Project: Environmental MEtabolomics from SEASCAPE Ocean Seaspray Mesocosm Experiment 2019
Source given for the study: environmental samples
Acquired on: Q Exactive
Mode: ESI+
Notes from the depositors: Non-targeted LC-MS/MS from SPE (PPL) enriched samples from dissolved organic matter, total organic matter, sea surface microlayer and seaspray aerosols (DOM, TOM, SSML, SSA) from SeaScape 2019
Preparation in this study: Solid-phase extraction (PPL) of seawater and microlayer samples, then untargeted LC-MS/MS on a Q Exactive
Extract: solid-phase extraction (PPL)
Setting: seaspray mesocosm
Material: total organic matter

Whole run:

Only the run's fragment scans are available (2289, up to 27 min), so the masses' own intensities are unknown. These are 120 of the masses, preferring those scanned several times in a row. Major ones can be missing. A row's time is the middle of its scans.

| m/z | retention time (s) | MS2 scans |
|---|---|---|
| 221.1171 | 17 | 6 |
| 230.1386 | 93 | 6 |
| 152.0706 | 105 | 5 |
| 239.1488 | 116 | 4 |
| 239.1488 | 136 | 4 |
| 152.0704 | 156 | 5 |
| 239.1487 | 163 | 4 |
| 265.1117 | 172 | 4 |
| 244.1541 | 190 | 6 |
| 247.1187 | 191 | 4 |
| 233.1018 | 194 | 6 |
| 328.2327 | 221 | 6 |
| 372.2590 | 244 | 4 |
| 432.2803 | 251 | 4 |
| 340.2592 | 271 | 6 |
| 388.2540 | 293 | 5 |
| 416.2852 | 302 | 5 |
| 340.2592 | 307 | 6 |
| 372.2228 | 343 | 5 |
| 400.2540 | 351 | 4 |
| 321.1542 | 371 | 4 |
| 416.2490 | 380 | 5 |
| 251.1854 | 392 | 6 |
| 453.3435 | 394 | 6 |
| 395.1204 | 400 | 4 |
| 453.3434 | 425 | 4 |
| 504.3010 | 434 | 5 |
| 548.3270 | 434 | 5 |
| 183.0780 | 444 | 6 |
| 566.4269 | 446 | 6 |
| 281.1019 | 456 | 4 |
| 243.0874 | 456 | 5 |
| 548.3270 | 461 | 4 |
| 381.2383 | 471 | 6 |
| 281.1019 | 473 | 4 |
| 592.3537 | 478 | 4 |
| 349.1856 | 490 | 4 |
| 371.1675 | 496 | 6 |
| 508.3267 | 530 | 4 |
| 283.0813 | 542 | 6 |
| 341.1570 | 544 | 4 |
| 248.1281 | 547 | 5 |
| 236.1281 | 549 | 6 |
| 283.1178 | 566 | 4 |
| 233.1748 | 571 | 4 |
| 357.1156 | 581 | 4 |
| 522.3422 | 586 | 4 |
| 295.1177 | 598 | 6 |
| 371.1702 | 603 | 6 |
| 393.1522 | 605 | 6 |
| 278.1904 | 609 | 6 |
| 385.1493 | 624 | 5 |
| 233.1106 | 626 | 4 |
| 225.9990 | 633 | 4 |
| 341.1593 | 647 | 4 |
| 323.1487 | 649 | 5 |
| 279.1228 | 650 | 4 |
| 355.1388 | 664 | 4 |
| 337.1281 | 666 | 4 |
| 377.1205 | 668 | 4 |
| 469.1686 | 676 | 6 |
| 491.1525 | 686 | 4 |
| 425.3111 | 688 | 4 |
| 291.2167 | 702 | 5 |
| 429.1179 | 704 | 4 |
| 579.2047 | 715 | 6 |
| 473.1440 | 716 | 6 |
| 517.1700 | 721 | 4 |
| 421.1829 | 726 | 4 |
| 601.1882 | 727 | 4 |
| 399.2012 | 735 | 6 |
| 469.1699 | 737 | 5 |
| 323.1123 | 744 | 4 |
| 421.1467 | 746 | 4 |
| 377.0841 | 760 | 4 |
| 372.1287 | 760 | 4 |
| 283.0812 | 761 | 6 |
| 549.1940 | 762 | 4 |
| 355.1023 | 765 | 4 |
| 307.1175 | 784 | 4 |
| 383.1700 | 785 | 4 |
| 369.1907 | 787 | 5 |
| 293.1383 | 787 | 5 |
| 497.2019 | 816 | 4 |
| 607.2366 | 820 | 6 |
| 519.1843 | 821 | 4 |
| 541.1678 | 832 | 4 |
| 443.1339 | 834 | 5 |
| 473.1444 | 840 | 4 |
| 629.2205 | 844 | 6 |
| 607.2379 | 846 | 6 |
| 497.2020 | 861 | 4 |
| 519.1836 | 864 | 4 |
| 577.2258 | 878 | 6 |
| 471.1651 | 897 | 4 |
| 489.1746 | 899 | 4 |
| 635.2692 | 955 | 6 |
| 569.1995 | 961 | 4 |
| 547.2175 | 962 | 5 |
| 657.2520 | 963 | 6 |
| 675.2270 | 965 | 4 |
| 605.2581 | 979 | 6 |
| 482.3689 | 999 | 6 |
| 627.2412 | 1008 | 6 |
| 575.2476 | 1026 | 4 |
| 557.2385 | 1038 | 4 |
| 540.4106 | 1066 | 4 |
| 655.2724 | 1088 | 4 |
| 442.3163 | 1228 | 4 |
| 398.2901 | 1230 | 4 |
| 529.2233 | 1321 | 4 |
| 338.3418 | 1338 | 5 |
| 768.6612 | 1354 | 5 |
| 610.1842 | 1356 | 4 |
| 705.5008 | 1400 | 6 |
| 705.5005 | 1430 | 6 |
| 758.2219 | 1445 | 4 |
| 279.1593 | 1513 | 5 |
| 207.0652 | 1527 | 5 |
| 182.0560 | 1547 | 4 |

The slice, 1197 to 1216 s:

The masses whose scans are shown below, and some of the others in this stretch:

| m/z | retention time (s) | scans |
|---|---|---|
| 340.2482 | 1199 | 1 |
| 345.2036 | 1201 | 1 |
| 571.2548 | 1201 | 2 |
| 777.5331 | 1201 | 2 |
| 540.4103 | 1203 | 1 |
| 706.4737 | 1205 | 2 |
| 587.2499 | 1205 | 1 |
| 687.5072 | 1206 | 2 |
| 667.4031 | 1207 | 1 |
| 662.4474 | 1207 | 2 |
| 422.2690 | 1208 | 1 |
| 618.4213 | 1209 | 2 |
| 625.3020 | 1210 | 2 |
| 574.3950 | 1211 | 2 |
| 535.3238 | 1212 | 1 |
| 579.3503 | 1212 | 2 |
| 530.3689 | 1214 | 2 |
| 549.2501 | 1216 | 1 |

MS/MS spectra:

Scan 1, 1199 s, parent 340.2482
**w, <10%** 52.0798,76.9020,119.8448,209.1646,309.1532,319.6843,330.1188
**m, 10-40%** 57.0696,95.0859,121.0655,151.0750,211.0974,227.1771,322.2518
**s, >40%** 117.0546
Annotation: Likely formula C19H30O4 ([M+NH4]+, ion C19H34NO4+). Likely class: Benzene and substituted derivatives.
Peak formulas, by exact mass: 57.0696 C4H9+; 95.0859 C7H11+; 117.0546 C5H9O3+; 121.0655 C8H9O+; 151.0750 C9H11O2+ (C10H23NO2 lost); 211.0974 C11H15O4+ (C8H19N lost)
Chance of each structure for C19H30O4 [M+NH4]+: COC(=O)COCCOc1ccc(C(C)(C)CC(C)(C)C)cc1 (in silico) (0.07); methyl 2-[2-[4-(2-methylheptan-2-yl)phenoxy]ethoxy]acetate, CCCCCC(C)(C)c1ccc(OCCOCC(=O)OC)cc1 (0.03); not listed (0.90)

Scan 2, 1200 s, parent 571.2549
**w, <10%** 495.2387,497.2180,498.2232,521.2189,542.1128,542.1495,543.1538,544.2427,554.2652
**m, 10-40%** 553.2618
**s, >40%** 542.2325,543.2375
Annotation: Ion formula C32H35N4O6+; adduct and structure open. A better scan would help confirm this.

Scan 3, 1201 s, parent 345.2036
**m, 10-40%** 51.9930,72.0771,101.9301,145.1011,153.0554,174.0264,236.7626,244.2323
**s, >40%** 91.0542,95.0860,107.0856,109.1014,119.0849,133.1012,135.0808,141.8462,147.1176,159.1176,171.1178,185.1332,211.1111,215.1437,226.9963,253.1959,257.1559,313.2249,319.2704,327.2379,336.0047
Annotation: Appears at about the same time as scan 1, and the two masses fit one molecule, C19H30O4, as [M+NH4]+ there and [M+Na]+ here. So this ion is probably C19H30NaO4+.
Peak formulas, by exact mass: 91.0542 C7H7+; 95.0860 C7H11+; 107.0856 C8H11+; 109.1014 C8H13+; 119.0849 C9H11+; 133.1012 C10H13+; 135.0808 C9H11O+; 145.1011 C11H13+; 147.1176 C11H15+ (C8H15NaO4 lost); 153.0554 C8H9O3+ (C11H21NaO lost); 159.1176 C12H15+ (C7H15NaO4 lost); 185.1332 C14H17+; 215.1437 C15H19O+; 253.1959 C19H25+
Chance of each structure for C19H30O4 [M+Na]+: Rapanone, CCCCCCCCCCCCCC1=C(O)C(=O)C=C(O)C1=O (0.28); CC(C)CCC1C(=O)OC2OC3(C)CCC4C(C)CCC1C24O3 (0.03); not listed (0.69)

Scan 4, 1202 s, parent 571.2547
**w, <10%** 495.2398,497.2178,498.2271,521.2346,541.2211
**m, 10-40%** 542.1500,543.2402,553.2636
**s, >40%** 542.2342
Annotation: Ion formula C32H35N4O6+; adduct and structure open. A better scan would help confirm this.

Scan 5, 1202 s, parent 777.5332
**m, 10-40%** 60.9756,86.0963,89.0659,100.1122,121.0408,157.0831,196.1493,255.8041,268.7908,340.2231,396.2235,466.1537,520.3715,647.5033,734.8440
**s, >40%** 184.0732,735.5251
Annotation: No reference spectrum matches. No confident formula. Low-mass fragments fit 100.1122 C6H14N+, 86.0963 C5H12N+.

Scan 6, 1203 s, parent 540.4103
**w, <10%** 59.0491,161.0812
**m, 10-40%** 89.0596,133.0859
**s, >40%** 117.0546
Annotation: Likely CCCCCCCCCCCCOCCOCCOCCOCCOCCOCCOCC(=O)OC or a close isomer (C27H54O9, [M+NH4]+). Likely class: Carboxylic acids and derivatives.
Peak formulas, by exact mass: 59.0491 C3H7O+; 89.0596 C4H9O2+; 117.0546 C5H9O3+; 133.0859 C6H13O3+; 161.0812 C7H13O4+

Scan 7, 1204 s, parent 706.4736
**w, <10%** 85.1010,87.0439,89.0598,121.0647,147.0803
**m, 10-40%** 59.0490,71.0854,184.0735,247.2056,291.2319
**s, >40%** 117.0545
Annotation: Tentatively CCCCCCCCCc1ccc(OCCOCCOCCOCCOCCOCCOCCOCCOCCOCC(=O)OC)cc1 (C36H64O12, [M+NH4]+). Likely class: Phenol ethers.
Peak formulas, by exact mass: 59.0490 C3H7O+; 71.0854 C5H11+; 85.1010 C6H13+; 87.0439 C4H7O2+; 89.0598 C4H9O2+; 117.0545 C5H9O3+; 121.0647 C8H9O+; 147.0803 C10H11O+; 247.2056 C17H27O+; 291.2319 C19H31O2+
Chance of each structure for C36H64O12 [M+NH4]+: CCCCCCCCCc1ccc(OCCOCCOCCOCCOCCOCCOCCOCCOCCOCC(=O)OC)cc1 (0.63); CCCCCCCCCc1ccc(OCCOCCOCCOCCOCCOCCOCCOCCOCCOCCC(=O)O)cc1 (0.06); not listed (0.31)

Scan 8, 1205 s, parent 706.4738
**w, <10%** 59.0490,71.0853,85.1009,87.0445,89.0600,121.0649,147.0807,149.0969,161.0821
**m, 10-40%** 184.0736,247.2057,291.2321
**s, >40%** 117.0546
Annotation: Tentatively CCCCCCCCCc1ccc(OCCOCCOCCOCCOCCOCCOCCOCCOCCOCC(=O)OC)cc1 (C36H64O12, [M+NH4]+). Likely class: Phenol ethers.
Peak formulas, by exact mass: 59.0490 C3H7O+; 71.0853 C5H11+; 85.1009 C6H13+; 87.0445 C4H7O2+; 89.0600 C4H9O2+; 117.0546 C5H9O3+; 121.0649 C8H9O+; 147.0807 C10H11O+; 149.0969 C10H13O+; 247.2057 C17H27O+; 291.2321 C19H31O2+
Chance of each structure for C36H64O12 [M+NH4]+: CCCCCCCCCc1ccc(OCCOCCOCCOCCOCCOCCOCCOCCOCCOCC(=O)OC)cc1 (0.62); CCCCCCCCCc1ccc(OCCOCCOCCOCCOCCOCCOCCOCCOCCOCCC(=O)O)cc1 (0.06); not listed (0.32)

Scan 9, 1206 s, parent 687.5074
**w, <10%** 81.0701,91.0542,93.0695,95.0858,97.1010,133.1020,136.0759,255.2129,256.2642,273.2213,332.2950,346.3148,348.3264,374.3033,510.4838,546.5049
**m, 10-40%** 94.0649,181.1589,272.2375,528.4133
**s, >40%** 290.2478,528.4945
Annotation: Ion formula C37H72N2O7P+; adduct and structure open. A better scan would help confirm this.

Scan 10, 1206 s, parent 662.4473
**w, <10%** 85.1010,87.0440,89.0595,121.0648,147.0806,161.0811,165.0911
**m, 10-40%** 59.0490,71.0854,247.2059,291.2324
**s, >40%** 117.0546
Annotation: [M+NH4]+ of C34H60O11; a weak lead is CCCCCCCCCc1ccc(OCCOCCOCCOCCOCCOCCOCCOCCOCC(=O)OC)cc1 or something close to it.
Peak formulas, by exact mass: 59.0490 C3H7O+; 71.0854 C5H11+; 85.1010 C6H13+; 87.0440 C4H7O2+; 89.0595 C4H9O2+; 117.0546 C5H9O3+; 121.0648 C8H9O+; 147.0806 C10H11O+; 161.0811 C7H13O4+; 165.0911 C10H13O2+; 247.2059 C17H27O+; 291.2324 C19H31O2+
Chance of each structure for C34H60O11 [M+NH4]+: CCCCCCCCCc1ccc(OCCOCCOCCOCCOCCOCCOCCOCCOCC(=O)OC)cc1 (0.40); CCCCCCCCCc1ccc(OCCOCCOCCOCCOCCOCCOCCOCCOCCC(=O)O)cc1 (0.05); CCC(C)(C)CC(C)(C)c1ccc(OCCOCCOCCOCCOCCOCCOCCOCCOCC(=O)OC)cc1 (in silico) (0.03); not listed (0.52)

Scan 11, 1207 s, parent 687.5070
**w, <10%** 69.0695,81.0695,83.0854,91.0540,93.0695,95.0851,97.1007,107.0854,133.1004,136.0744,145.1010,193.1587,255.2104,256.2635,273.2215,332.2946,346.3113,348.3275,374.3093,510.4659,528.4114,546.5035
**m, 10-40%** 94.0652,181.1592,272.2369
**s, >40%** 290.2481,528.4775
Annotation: Probably PE-Cer 35:3;O3, C37H71N2O7P, as [M+H]+.
Peak formulas, by exact mass: 69.0695 C5H9+; 81.0695 C6H9+; 83.0854 C6H11+; 91.0540 C7H7+; 93.0695 C7H9+; 94.0652 C6H8N+; 95.0851 C7H11+; 97.1007 C7H13+; 107.0854 C8H11+; 133.1004 C10H13+; 145.1010 C11H13+; 181.1592 C12H21O+; 193.1587 C13H21O+; 255.2104 C19H27+; 256.2635 C16H34NO+; 272.2369 C19H30N+; 273.2215 C19H29O+; 290.2481 C19H32NO+; 332.2946 C22H38NO+; 346.3113 C23H40NO+; 510.4659 C35H60NO+; 528.4775 C35H62NO2+

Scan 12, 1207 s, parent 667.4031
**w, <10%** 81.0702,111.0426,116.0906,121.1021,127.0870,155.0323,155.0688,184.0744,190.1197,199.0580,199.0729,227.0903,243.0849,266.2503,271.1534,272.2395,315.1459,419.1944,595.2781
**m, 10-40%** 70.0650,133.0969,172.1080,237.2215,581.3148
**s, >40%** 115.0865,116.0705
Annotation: Elutes with scan 10, and the two masses fit one molecule, C34H60O11, as [M+NH4]+ there and [M+Na]+ here. Without that clue: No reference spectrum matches. No confident formula. Low-mass fragments fit 172.1080 C7H14N3O2+, 133.0969 C5H13N2O2+, 127.0870 C6H11N2O+, 116.0705 C5H10NO2+, 115.0865 C5H11N2O+, 81.0702 C6H9+, 70.0650 C4H8N+. Commonly read as 70.0650 (proline immonium), though other structures fit.

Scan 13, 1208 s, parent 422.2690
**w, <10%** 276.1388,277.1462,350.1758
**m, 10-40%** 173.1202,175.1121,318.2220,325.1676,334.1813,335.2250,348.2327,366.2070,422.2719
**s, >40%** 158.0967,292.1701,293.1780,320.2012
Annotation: Likely formula C27H35NO3 ([M+H]+, ion C27H36NO3+).
Peak formulas, by exact mass: 158.0967 C11H12N+; 173.1202 C12H15N+•; 175.1121 C12H15O+; 276.1388 C19H18NO+ (C8H18O2 lost); 292.1701 C20H22NO+ (C7H14O2 lost); 293.1780 C20H23NO+•; 318.2220 C23H28N+ (C4H8O3 lost); 320.2012 C22H26NO+ (C5H10O2 lost); 325.1676 C20H23NO3+•; 335.2250 C23H29NO+•; 348.2327 C24H30NO+ (C3H6O2 lost); 350.1758 C22H24NO3+ (C5H12 lost); 366.2070 C23H28NO3+ (C4H8 lost); 422.2719 C27H36NO3+ precursor

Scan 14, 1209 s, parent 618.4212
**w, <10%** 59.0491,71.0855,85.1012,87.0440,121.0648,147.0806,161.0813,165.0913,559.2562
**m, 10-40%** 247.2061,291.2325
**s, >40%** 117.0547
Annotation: [M+NH4]+ of C32H56O10; a weak lead is CCCCCCCCCc1ccc(OCCOCCOCCOCCOCCOCCOCCOCC(=O)OC)cc1 or something close to it. Likely class: Phenol ethers.
Peak formulas, by exact mass: 59.0491 C3H7O+; 71.0855 C5H11+; 85.1012 C6H13+; 87.0440 C4H7O2+; 117.0547 C5H9O3+; 121.0648 C8H9O+; 147.0806 C10H11O+; 161.0813 C7H13O4+; 165.0913 C10H13O2+; 247.2061 C17H27O+; 291.2325 C19H31O2+
Chance of each structure for C32H56O10 [M+NH4]+: CCCCCCCCCc1ccc(OCCOCCOCCOCCOCCOCCOCCOCC(=O)OC)cc1 (0.35); CCCCCCCCCc1ccc(OCCOCCOCCOCCOCCOCCOCCOCCC(=O)O)cc1 (0.07); not listed (0.58)

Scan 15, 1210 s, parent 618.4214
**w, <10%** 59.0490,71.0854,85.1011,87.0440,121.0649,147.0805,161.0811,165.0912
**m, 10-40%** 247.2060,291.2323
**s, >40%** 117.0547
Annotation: [M+NH4]+ of C32H56O10; a weak lead is CCCCCCCCCc1ccc(OCCOCCOCCOCCOCCOCCOCCOCC(=O)OC)cc1 or something close to it. Likely class: Phenol ethers.
Peak formulas, by exact mass: 59.0490 C3H7O+; 71.0854 C5H11+; 85.1011 C6H13+; 87.0440 C4H7O2+; 117.0547 C5H9O3+; 121.0649 C8H9O+; 147.0805 C10H11O+; 161.0811 C7H13O4+; 165.0912 C10H13O2+; 247.2060 C17H27O+; 291.2323 C19H31O2+
Chance of each structure for C32H56O10 [M+NH4]+: CCCCCCCCCc1ccc(OCCOCCOCCOCCOCCOCCOCCOCC(=O)OC)cc1 (0.35); CCCCCCCCCc1ccc(OCCOCCOCCOCCOCCOCCOCCOCCC(=O)O)cc1 (0.07); not listed (0.58)

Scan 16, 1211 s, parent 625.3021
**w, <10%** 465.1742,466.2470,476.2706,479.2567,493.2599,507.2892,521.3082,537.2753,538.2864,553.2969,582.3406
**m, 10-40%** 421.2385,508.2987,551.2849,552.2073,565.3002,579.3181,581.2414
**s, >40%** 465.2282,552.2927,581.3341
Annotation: Best ion formula, uncertain: C36H41N4O6+. A better scan would help confirm this.

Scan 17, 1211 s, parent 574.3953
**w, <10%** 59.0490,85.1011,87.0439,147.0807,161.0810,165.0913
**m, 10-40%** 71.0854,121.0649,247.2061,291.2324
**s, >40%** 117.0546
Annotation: [M+NH4]+ of C30H52O9; a weak lead is CCCCCCCCCc1ccc(OCCOCCOCCOCCOCCOCCOCC(=O)OC)cc1 or something close to it. Likely class: Phenol ethers.
Peak formulas, by exact mass: 59.0490 C3H7O+; 71.0854 C5H11+; 85.1011 C6H13+; 87.0439 C4H7O2+; 117.0546 C5H9O3+; 121.0649 C8H9O+; 147.0807 C10H11O+; 161.0810 C7H13O4+; 165.0913 C10H13O2+; 247.2061 C17H27O+; 291.2324 C19H31O2+
Chance of each structure for C30H52O9 [M+NH4]+: CCCCCCCCCc1ccc(OCCOCCOCCOCCOCCOCCOCC(=O)OC)cc1 (0.41); CCCCCCCCCc1ccc(OCCOCCOCCOCCOCCOCCOCCC(=O)O)cc1 (0.19); not listed (0.40)

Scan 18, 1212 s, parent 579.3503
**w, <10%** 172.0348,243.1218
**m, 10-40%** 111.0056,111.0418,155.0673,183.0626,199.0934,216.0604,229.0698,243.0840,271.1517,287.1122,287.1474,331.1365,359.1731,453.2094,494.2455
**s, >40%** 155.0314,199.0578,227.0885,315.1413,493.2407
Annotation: Appears at about the same time as scan 17, and together they fit one molecule, C30H52O9, as [M+NH4]+ there and [M+Na]+ here. [M+Na]+ of C30H52O9; a weak lead is CCCCCCCCCc1ccc(OCCOCCOCCOCCOCCOCCOCC(=O)OC)cc1 or something close to it. Likely class: Phenol ethers. Another ion of the same compound would help confirm this.
Peak formulas, by exact mass: 111.0056 C3H4NaO3+; 111.0418 C4H8NaO2+; 155.0314 C5H8NaO4+; 155.0673 C6H12NaO3+; 183.0626 C7H12NaO4+; 199.0578 C7H12NaO5+; 199.0934 C8H16NaO4+; 227.0885 C9H16NaO5+; 229.0698 C10H13O6+; 243.0840 C9H16NaO6+; 243.1218 C12H19O5+; 271.1517 C12H24NaO5+; 287.1122 C13H19O7+; 315.1413 C13H24NaO7+; 331.1365 C13H24NaO8+; 453.2094 C21H34NaO9+ (C9H18 lost); 493.2407 C24H38NaO9+ (C6H14 lost)

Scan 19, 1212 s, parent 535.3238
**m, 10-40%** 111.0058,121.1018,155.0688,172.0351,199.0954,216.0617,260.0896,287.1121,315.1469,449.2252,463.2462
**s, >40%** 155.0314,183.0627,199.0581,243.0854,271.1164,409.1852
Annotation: Likely formula C28H48O8 ([M+Na]+, ion C28H48NaO8+). Likely class: Benzene and substituted derivatives.
Peak formulas, by exact mass: 111.0058 C3H4NaO3+; 121.1018 C9H13+; 155.0314 C5H8NaO4+; 155.0688 C6H12NaO3+; 183.0627 C7H12NaO4+; 199.0581 C7H12NaO5+; 243.0854 C11H15O6+; 260.0896 C11H16O7+•; 287.1121 C13H19O7+

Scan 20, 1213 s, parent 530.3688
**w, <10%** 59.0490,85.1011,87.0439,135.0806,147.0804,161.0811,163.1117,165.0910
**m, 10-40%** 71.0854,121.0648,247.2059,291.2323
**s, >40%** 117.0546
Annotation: Appears at about the same time as scan 19, and the two masses fit one molecule, C28H48O8, as [M+Na]+ there and [M+NH4]+ here. [M+NH4]+ of C28H48O8; a weak lead is CCCCCCCCCc1ccc(OCCOCCOCCOCCOCCOCC(=O)OC)cc1 or something close to it.
Peak formulas, by exact mass: 59.0490 C3H7O+; 71.0854 C5H11+; 85.1011 C6H13+; 87.0439 C4H7O2+; 117.0546 C5H9O3+; 121.0648 C8H9O+; 135.0806 C9H11O+; 147.0804 C10H11O+; 161.0811 C7H13O4+; 163.1117 C11H15O+; 165.0910 C10H13O2+; 247.2059 C17H27O+; 291.2323 C19H31O2+
Chance of each structure for C28H48O8 [M+NH4]+: CCCCCCCCCc1ccc(OCCOCCOCCOCCOCCOCC(=O)OC)cc1 (0.27); CCCCCCC(C)(C)c1ccc(OCCOCCOCCOCCOCCOCC(=O)OC)cc1 (in silico) (0.09); not listed (0.64)

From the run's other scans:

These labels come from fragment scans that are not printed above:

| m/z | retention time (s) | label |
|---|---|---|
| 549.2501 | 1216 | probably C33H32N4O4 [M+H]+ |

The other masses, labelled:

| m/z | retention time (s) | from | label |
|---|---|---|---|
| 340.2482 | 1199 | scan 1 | probably C19H30O4 [M+NH4]+ |
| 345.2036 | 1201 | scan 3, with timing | probably [M+Na]+ of the molecule that gives 340.2482 (C19H30O4) |
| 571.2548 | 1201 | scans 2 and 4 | probably C32H35N4O6+ |
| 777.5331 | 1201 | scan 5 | no label |
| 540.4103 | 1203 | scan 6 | likely CCCCCCCCCCCCOCCOCCOCCOCCOCCOCCOCC(=O)OC or an isomer, C27H54O9 [M+NH4]+, usually a lab contaminant |
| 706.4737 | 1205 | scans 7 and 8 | tentatively CCCCCCCCCc1ccc(OCCOCCOCCOCCOCCOCCOCCOCCOCCOCC(=O)OC)cc1, C36H64O12 [M+NH4]+, usually a lab contaminant |
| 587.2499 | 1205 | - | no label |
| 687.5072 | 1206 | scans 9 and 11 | likely PE-Cer 35:3;O3, C37H71N2O7P [M+H]+ |
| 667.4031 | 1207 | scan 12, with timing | probably [M+Na]+ of the molecule that gives 662.4474 (C34H60O11), usually a lab contaminant |
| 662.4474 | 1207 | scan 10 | tentatively CCCCCCCCCc1ccc(OCCOCCOCCOCCOCCOCCOCCOCCOCC(=O)OC)cc1 or an isomer, C34H60O11 [M+NH4]+, usually a lab contaminant |
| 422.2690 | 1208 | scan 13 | probably C27H35NO3 [M+H]+ |
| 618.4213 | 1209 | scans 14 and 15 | tentatively CCCCCCCCCc1ccc(OCCOCCOCCOCCOCCOCCOCCOCC(=O)OC)cc1 or an isomer, C32H56O10 [M+NH4]+, usually a lab contaminant |
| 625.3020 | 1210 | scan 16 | tentatively C36H41N4O6+ |
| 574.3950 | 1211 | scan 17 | tentatively CCCCCCCCCc1ccc(OCCOCCOCCOCCOCCOCCOCC(=O)OC)cc1 or an isomer, C30H52O9 [M+NH4]+, usually a lab contaminant |
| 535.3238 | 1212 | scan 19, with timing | probably [M+Na]+ of the molecule that gives 530.3689 (tentatively CCCCCCCCCc1ccc(OCCOCCOCCOCCOCCOCC(=O)OC)cc1 or an isomer), usually a lab contaminant |
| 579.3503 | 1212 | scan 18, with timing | probably [M+Na]+ of the molecule that gives 574.3950 (C30H52O9), usually a lab contaminant |
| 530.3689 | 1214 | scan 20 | tentatively CCCCCCCCCc1ccc(OCCOCCOCCOCCOCCOCC(=O)OC)cc1 or an isomer, C28H48O8 [M+NH4]+, usually a lab contaminant |

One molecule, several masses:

- At 1199 s, 2 masses probably come from one molecule, C19H30O4: 340.2482 [M+NH4]+ and 345.2036 [M+Na]+.
- At 1207 s, 2 masses probably come from one molecule, tentatively CCCCCCCCCc1ccc(OCCOCCOCCOCCOCCOCCOCCOCCOCC(=O)OC)cc1 or an isomer (C34H60O11), usually a lab contaminant: 662.4474 [M+NH4]+ and 667.4031 [M+Na]+.
- At 1211 s, 2 masses probably come from one molecule, tentatively CCCCCCCCCc1ccc(OCCOCCOCCOCCOCCOCCOCC(=O)OC)cc1 or an isomer (C30H52O9), usually a lab contaminant: 574.3950 [M+NH4]+ and 579.3503 [M+Na]+.
- At 1214 s, 2 masses probably come from one molecule, tentatively CCCCCCCCCc1ccc(OCCOCCOCCOCCOCCOCC(=O)OC)cc1 or an isomer (C28H48O8), usually a lab contaminant: 530.3689 [M+NH4]+ and 535.3238 [M+Na]+.